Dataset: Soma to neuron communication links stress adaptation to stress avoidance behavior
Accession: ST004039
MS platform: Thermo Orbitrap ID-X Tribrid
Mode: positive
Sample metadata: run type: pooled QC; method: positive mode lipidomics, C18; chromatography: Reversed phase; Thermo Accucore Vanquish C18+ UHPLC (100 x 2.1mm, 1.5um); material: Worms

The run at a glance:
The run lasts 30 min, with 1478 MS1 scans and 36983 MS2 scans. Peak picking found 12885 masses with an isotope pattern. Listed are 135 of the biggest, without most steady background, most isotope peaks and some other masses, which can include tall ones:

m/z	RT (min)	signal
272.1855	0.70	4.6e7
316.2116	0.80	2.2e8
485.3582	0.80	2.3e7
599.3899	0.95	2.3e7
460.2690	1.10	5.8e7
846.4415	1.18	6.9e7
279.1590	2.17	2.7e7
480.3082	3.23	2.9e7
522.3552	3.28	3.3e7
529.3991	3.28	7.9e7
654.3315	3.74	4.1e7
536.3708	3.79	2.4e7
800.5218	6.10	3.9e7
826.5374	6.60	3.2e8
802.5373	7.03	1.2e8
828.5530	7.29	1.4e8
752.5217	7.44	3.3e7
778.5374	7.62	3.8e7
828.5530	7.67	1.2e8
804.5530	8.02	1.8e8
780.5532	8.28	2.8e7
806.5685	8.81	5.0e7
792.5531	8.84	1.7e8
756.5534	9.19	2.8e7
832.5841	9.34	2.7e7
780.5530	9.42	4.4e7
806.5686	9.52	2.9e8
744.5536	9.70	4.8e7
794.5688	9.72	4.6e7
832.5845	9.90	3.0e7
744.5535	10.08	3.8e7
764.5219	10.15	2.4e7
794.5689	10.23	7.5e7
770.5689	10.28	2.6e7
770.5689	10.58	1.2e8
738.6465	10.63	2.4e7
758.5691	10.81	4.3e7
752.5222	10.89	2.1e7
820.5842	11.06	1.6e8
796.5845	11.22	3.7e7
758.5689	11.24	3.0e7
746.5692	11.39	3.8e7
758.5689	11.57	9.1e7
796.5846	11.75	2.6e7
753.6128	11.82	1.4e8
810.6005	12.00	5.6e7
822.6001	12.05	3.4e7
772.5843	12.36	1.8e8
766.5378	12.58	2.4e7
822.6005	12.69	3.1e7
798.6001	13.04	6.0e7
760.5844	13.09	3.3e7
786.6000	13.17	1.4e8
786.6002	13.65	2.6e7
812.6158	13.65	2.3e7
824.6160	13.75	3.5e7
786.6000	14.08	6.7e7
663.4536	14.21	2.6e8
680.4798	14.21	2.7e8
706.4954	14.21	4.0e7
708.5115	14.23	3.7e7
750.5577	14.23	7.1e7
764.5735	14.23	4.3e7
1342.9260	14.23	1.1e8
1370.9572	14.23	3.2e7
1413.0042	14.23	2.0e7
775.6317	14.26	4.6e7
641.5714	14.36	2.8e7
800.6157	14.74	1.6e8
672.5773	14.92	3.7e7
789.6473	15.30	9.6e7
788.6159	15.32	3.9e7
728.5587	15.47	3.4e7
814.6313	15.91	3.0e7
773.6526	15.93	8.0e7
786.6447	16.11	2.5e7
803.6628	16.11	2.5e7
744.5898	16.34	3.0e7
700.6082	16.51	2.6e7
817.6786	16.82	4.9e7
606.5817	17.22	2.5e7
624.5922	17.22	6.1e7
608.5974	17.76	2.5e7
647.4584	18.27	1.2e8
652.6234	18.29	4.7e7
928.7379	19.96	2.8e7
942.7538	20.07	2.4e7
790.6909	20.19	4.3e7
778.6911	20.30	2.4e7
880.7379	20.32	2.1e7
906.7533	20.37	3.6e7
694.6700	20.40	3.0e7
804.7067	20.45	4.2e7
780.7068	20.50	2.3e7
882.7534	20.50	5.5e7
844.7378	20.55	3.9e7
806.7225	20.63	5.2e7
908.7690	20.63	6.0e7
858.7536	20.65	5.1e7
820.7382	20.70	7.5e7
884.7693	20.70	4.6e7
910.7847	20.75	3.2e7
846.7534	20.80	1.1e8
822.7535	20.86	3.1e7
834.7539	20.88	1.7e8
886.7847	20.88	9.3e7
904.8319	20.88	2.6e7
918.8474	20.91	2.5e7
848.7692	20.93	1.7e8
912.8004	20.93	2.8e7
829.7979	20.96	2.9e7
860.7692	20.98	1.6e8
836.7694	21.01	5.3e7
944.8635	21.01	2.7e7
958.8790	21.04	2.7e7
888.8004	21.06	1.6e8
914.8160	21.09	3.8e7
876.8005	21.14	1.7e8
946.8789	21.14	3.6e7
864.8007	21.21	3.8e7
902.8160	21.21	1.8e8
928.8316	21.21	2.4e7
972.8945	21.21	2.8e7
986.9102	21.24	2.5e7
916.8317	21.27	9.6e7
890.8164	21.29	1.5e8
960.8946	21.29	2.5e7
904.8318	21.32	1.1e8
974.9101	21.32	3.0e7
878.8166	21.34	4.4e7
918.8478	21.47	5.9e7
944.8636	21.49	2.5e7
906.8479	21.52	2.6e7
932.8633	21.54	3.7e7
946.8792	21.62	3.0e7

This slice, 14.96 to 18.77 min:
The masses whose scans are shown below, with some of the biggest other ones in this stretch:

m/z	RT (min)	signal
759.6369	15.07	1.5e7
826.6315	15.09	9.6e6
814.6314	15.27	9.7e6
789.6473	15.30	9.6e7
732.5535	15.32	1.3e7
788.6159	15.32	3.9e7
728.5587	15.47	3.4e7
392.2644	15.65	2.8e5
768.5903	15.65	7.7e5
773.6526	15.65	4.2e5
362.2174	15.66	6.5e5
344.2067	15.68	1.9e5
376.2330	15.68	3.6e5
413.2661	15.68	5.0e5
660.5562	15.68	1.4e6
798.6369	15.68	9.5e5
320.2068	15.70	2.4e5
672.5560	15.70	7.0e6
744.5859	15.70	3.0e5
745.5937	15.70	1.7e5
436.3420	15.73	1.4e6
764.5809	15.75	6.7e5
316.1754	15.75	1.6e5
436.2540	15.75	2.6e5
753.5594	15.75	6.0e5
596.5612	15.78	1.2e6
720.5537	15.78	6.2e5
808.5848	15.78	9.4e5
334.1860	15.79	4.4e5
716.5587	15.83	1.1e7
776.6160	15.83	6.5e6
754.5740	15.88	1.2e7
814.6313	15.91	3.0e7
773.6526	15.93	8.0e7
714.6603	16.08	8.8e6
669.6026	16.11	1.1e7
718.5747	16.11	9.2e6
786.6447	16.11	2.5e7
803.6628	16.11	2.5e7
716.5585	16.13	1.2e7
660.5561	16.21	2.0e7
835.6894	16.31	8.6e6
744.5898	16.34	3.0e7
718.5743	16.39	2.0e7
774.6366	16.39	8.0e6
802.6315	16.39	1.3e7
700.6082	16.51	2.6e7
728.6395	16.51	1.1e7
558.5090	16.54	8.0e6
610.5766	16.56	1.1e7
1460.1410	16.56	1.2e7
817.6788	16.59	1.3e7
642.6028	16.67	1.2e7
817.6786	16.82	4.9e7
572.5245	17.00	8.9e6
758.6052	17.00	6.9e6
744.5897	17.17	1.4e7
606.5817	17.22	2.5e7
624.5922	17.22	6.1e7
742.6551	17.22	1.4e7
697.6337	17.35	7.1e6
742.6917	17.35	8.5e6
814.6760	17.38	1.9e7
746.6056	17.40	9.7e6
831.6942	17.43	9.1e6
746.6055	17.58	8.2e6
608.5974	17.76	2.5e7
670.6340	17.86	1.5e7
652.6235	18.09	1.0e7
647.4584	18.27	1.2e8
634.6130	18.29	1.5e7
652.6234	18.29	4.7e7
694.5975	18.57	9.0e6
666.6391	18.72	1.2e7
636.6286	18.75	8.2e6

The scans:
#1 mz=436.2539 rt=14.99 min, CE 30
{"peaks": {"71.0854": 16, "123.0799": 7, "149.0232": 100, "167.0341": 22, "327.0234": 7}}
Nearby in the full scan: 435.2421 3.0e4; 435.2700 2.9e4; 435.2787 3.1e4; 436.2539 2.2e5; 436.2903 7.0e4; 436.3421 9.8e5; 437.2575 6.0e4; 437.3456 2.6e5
By mass alone: 123.0799 C8H11O+, 71.0854 C5H11+. The spectrum may be mixed.

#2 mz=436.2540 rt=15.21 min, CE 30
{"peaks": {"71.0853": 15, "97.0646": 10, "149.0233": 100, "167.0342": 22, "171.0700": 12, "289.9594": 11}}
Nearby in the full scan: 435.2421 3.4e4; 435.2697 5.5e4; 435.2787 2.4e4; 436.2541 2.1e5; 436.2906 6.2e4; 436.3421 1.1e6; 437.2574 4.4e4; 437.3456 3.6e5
By mass alone: 97.0646 C6H9O+, 71.0853 C5H11+. The spectrum may be mixed.

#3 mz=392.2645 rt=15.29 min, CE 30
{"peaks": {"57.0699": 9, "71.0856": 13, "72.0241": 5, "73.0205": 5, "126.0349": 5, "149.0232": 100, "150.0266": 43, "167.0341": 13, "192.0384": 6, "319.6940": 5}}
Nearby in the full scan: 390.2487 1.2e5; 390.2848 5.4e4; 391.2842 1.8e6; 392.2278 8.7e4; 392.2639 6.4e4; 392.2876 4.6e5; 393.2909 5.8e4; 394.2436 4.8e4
Ion formula probably C19H38NO7+. This ion alone may not settle the call. The spectrum may be mixed.

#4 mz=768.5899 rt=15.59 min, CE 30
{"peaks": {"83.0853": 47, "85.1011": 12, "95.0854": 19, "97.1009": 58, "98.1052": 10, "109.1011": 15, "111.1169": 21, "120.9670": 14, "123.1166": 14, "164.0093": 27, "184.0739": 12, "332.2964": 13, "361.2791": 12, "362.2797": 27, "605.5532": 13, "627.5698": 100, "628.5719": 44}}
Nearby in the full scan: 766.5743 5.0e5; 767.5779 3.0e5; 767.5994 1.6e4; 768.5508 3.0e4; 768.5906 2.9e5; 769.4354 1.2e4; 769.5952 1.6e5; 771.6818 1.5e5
The ion is C44H83NO7P+.

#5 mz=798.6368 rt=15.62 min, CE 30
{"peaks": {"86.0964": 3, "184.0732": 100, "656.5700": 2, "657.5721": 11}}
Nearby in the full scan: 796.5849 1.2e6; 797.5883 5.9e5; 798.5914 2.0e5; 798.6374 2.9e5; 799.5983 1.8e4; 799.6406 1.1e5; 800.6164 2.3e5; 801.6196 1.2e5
[M+H]+ of PC O-38:3, C46H88NO7P (rule-based lipid annotation).

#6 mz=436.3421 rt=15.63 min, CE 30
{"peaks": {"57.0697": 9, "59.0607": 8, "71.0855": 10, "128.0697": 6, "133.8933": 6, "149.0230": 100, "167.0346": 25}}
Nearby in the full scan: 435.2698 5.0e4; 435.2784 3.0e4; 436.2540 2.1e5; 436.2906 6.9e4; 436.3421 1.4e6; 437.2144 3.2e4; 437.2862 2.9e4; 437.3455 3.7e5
Ion C26H46NO4+, likely [M+NH4]+ of C26H42O4; structure open.

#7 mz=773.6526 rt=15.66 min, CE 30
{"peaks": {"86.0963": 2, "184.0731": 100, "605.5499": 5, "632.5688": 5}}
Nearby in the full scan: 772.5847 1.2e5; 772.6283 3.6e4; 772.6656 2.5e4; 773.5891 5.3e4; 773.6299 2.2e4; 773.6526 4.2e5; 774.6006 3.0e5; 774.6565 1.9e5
SM 39:1;O2, C44H89N2O6P, [M+H]+; sphingomyelin by its class-specific fragments.

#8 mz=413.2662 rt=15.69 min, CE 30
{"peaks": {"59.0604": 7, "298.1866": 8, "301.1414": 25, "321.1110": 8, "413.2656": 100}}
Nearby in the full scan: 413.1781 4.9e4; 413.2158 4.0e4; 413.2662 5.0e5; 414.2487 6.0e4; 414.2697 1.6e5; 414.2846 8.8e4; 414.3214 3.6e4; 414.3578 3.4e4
Ion C24H38NaO4+, likely [M+Na]+ of C24H38O4; structure open. A better scan would help confirm this.
Ranked candidates for C24H38O4 [M+Na]+:
Dioctyl Phthalate, CCCCCCCCOC(=O)c1ccccc1C(=O)OCCCCCCCC (0.29)
Diisooctyl phthalate, CC(C)CCCCCOC(=O)c1ccccc1C(=O)OCCCCCC(C)C (0.06)
other (0.65)

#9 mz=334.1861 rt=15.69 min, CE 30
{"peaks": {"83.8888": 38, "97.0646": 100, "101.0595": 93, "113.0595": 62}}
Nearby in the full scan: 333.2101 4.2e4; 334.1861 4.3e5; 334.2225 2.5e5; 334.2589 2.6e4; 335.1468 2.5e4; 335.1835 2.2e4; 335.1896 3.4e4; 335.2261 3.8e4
Ion formula probably C15H28NO7+. A better scan would help confirm this.

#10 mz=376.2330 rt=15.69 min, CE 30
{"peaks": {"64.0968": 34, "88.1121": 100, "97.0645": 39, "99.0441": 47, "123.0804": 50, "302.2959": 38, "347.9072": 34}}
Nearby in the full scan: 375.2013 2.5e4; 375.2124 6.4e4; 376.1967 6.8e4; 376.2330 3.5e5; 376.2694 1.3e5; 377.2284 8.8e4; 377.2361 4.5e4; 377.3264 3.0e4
Ion formula probably C18H34NO7+. A better scan would help confirm this.

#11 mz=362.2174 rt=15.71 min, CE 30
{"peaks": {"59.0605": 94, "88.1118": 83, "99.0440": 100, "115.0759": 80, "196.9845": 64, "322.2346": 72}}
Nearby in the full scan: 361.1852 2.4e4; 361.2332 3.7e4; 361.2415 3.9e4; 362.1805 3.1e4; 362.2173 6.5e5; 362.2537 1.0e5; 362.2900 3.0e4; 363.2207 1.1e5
Ion formula probably C17H32NO7+.

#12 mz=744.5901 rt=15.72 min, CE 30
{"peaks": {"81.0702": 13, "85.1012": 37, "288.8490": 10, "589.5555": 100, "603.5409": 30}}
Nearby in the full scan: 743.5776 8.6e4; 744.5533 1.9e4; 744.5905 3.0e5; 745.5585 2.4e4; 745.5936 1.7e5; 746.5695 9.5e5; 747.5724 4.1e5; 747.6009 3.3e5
Ranked ion formulas (unconfirmed): C42H83NO7P+ 0.78. If right, neutral C42H82NO7P, [M+H]+. By mass alone: 85.1012 C6H13+.

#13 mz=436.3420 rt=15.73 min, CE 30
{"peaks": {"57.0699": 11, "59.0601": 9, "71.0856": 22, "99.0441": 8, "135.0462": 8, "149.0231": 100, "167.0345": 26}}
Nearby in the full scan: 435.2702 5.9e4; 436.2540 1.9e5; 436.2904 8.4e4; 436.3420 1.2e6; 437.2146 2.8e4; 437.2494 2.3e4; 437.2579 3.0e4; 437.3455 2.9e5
Ion C26H46NO4+, likely [M+NH4]+ of C26H42O4; structure open.
Ranked candidates for C26H42O4 [M+NH4]+:
Dinonyl phthalate, CCCCCCCCCOC(=O)c1ccccc1C(=O)OCCCCCCCCC (0.11)
Octyl decyl phthalate, CCCCCCCCCCOC(=O)c1ccccc1C(=O)OCCCCCCCC (0.05)
1-O-heptyl 2-O-undecyl benzene-1,2-dicarboxylate, CCCCCCCCCCCOC(=O)c1ccccc1C(=O)OCCCCCCC (0.04)
bis(2-ethylheptyl) benzene-1,2-dicarboxylate, CCCCCC(CC)COC(=O)c1ccccc1C(=O)OCC(CC)CCCCC (0.03)
other (0.77)

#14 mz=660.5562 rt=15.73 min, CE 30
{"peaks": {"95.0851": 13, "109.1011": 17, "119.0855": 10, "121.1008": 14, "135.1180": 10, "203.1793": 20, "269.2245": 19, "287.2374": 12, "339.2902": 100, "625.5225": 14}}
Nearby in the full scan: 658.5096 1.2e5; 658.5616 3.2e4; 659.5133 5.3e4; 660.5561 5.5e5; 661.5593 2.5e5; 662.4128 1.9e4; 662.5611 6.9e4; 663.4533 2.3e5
The ion is C41H74NO5+.

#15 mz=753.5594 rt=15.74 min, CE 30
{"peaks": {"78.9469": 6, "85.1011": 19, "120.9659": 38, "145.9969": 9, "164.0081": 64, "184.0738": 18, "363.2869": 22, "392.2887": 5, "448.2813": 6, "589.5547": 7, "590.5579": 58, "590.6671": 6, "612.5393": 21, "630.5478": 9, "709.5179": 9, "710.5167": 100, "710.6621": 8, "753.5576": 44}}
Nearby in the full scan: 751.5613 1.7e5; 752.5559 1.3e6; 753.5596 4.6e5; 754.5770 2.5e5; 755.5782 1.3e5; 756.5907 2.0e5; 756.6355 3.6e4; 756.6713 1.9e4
Ion formula probably C41H80NNaO7P+. The selected precursor is its M+1 isotope peak.

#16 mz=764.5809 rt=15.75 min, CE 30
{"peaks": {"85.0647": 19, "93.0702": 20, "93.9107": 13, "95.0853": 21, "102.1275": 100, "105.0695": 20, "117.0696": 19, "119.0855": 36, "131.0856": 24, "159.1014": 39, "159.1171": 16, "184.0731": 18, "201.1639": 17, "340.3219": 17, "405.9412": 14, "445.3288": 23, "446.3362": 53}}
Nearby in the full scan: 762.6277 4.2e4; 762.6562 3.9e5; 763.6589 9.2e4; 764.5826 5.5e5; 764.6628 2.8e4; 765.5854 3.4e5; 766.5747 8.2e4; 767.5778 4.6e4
Ion formula probably C48H78NO6+. A better scan would help confirm this.

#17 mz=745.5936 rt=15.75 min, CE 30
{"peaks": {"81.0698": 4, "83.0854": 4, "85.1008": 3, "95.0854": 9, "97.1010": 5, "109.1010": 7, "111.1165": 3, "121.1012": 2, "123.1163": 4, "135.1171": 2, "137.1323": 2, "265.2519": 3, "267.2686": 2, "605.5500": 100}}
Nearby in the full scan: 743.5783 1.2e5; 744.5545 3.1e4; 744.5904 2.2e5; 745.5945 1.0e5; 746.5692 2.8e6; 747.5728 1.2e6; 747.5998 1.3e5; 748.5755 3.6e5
By mass alone: 109.1010 C8H13+, 95.0854 C7H11+.

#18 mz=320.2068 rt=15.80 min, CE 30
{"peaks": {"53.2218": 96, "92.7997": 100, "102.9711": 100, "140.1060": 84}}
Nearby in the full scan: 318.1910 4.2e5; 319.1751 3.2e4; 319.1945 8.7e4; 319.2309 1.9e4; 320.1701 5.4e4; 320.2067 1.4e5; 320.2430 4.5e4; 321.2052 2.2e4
Ion formula probably C15H30NO6+. This ion alone may not settle the call. Much of the strong signal is not assigned to this ion.

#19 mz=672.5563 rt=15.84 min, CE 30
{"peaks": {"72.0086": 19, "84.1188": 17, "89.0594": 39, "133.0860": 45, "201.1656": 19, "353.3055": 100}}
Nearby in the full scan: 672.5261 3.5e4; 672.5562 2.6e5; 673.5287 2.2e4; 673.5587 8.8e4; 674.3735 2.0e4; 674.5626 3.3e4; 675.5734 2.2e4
The ion is C42H74NO5+. A better scan would help confirm this.

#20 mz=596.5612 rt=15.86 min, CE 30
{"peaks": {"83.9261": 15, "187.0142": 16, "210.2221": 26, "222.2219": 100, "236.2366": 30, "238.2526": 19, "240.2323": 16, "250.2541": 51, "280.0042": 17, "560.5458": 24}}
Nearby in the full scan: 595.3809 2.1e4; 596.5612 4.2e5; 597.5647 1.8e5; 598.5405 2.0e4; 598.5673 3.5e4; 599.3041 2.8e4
Tentatively the lipid Cer 37:1;O3 (C37H73NO4, [M+H]+).

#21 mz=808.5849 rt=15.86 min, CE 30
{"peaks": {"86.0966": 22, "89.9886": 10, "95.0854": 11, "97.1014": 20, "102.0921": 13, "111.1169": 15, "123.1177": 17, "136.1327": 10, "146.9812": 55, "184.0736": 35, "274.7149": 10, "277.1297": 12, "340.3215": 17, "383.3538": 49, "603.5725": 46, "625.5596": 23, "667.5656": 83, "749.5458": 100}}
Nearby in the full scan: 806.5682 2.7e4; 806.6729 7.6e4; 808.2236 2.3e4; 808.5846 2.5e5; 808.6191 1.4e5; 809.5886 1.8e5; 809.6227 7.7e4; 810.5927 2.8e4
Ion formula probably C44H84NNaO8P+. This ion alone may not settle the call.

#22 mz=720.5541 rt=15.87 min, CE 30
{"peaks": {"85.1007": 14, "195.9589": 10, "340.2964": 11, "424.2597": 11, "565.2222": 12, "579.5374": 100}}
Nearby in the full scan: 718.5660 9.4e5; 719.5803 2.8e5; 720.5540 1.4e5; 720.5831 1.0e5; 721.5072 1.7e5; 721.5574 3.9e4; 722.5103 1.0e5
The ion is C39H79NO8P+. A better scan would help confirm this.

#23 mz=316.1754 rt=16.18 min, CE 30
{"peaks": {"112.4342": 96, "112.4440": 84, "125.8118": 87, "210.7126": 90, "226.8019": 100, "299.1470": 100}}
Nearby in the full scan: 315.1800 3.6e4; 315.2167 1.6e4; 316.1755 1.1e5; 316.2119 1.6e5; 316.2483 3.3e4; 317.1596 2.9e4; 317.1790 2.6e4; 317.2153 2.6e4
Ion formula probably C15H26NO6+. A better scan would help confirm this. Much of the strong signal is not assigned to this ion. The spectrum may be mixed.

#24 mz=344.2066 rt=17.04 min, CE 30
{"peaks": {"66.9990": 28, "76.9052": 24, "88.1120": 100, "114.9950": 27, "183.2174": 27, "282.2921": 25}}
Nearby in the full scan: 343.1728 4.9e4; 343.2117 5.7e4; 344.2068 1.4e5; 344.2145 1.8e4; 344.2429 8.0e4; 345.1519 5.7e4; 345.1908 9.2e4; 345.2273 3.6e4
Ion formula probably C17H30NO6+. This ion alone may not settle the call. Much of the strong signal is not assigned to this ion. The spectrum may be mixed.

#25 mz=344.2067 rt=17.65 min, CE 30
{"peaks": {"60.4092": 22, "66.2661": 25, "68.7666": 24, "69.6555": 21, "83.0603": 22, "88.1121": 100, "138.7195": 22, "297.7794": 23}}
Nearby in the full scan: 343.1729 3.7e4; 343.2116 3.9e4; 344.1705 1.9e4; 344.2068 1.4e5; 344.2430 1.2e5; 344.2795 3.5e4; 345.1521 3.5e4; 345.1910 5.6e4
Ion formula probably C17H30NO6+. This ion alone may not settle the call. Much of the strong signal is not assigned to this ion. The spectrum may be mixed.

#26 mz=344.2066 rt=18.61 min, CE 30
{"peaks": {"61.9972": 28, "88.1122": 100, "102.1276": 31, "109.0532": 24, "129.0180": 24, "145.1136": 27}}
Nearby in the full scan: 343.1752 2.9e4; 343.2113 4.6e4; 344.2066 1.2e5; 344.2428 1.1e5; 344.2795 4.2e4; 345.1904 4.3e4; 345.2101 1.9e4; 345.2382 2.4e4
Ion formula probably C17H30NO6+. This ion alone may not settle the call. The spectrum may be mixed.

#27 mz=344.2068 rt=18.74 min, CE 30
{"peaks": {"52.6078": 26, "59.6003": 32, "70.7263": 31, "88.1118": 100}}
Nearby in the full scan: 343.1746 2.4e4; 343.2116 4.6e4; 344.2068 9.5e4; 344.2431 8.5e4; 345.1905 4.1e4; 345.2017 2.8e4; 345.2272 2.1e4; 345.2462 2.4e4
Ion formula probably C17H30NO6+. This ion alone may not settle the call. The spectrum may be mixed.

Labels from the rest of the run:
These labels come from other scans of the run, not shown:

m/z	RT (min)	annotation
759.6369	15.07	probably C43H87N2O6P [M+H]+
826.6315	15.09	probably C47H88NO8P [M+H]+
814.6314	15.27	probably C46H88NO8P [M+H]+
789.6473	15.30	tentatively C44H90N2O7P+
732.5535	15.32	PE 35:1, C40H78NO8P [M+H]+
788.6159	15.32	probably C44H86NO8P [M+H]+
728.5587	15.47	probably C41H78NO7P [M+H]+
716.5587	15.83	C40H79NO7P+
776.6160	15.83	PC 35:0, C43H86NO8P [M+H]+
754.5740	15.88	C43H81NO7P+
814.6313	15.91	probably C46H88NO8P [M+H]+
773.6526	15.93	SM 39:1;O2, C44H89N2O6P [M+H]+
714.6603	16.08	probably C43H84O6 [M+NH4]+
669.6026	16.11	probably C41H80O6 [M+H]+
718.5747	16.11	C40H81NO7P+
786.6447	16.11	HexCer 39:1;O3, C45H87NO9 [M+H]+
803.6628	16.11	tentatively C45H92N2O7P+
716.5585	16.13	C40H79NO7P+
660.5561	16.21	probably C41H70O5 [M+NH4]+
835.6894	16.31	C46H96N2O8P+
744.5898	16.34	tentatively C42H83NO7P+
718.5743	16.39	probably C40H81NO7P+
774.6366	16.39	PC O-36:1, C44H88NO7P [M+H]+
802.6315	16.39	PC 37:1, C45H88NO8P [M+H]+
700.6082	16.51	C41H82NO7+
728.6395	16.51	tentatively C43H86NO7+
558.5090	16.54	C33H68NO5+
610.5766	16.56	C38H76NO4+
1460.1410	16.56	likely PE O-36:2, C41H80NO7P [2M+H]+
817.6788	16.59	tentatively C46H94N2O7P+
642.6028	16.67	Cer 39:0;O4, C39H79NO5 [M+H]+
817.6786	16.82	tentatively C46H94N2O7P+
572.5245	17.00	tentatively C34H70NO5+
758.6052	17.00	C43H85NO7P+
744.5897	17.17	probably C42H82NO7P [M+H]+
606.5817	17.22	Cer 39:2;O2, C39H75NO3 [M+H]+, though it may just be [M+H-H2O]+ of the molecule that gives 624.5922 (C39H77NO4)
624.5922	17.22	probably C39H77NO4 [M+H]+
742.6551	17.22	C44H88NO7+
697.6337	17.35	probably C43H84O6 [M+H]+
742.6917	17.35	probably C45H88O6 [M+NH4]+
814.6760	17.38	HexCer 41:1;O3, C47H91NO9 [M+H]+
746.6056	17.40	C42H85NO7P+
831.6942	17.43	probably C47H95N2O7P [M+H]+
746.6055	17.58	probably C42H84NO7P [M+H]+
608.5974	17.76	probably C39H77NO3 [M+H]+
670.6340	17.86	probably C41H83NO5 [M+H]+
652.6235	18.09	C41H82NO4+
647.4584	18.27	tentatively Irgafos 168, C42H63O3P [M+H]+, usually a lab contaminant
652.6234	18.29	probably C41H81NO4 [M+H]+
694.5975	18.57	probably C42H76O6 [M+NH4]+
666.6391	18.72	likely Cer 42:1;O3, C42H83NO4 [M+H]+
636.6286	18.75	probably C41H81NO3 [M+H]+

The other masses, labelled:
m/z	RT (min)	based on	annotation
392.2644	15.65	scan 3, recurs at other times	tentatively C19H38NO7+ (the spectrum may be mixed) (perhaps background, or a peak's tail)
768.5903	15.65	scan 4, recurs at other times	C44H83NO7P+ (perhaps background, or a peak's tail)
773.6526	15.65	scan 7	SM 39:1;O2, C44H89N2O6P [M+H]+
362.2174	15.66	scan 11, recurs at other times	tentatively C17H32NO7+ (perhaps background, or a peak's tail)
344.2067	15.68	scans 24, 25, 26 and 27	tentatively C17H30NO6+ (the spectrum may be mixed)
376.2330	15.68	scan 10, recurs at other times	tentatively C18H34NO7+ (perhaps background, or a peak's tail)
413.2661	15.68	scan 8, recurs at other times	probably C24H38O4 [M+Na]+ (perhaps background, or a peak's tail)
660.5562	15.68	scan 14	probably C41H74NO5+
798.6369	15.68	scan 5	PC O-38:3, C46H88NO7P [M+H]+
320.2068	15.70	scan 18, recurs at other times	tentatively C15H30NO6+ (the spectrum may be mixed) (perhaps background, or a peak's tail)
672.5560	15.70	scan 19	probably C42H74NO5+
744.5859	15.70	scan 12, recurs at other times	unlabelled (perhaps background, or a peak's tail)
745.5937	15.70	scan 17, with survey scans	probably an isotope peak of 744.5859
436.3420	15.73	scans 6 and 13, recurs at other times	probably C26H42O4 [M+NH4]+ (perhaps background, or a peak's tail)
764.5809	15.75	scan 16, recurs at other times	tentatively C48H78NO6+ (perhaps background, or a peak's tail)
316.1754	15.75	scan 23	tentatively C15H26NO6+ (the spectrum may be mixed)
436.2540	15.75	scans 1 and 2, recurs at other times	unlabelled (perhaps background, or a peak's tail)
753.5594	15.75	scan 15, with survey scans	probably an isotope peak of 752.5558
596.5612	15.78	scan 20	tentatively Cer 37:1;O3, C37H73NO4 [M+H]+
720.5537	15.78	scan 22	probably C39H79NO8P+
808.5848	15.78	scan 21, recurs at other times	tentatively C44H84NNaO8P+ (perhaps background, or a peak's tail)
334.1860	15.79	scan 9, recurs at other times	tentatively C15H28NO7+ (perhaps background, or a peak's tail)
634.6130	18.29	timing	probably [M+H-H2O]+ of the molecule that gives 652.6234 (C41H81NO4)

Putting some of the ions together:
- At 18.29 min, 2 masses probably come from one molecule, C41H81NO4: 652.6234 [M+H]+ and 634.6130 [M+H-H2O]+.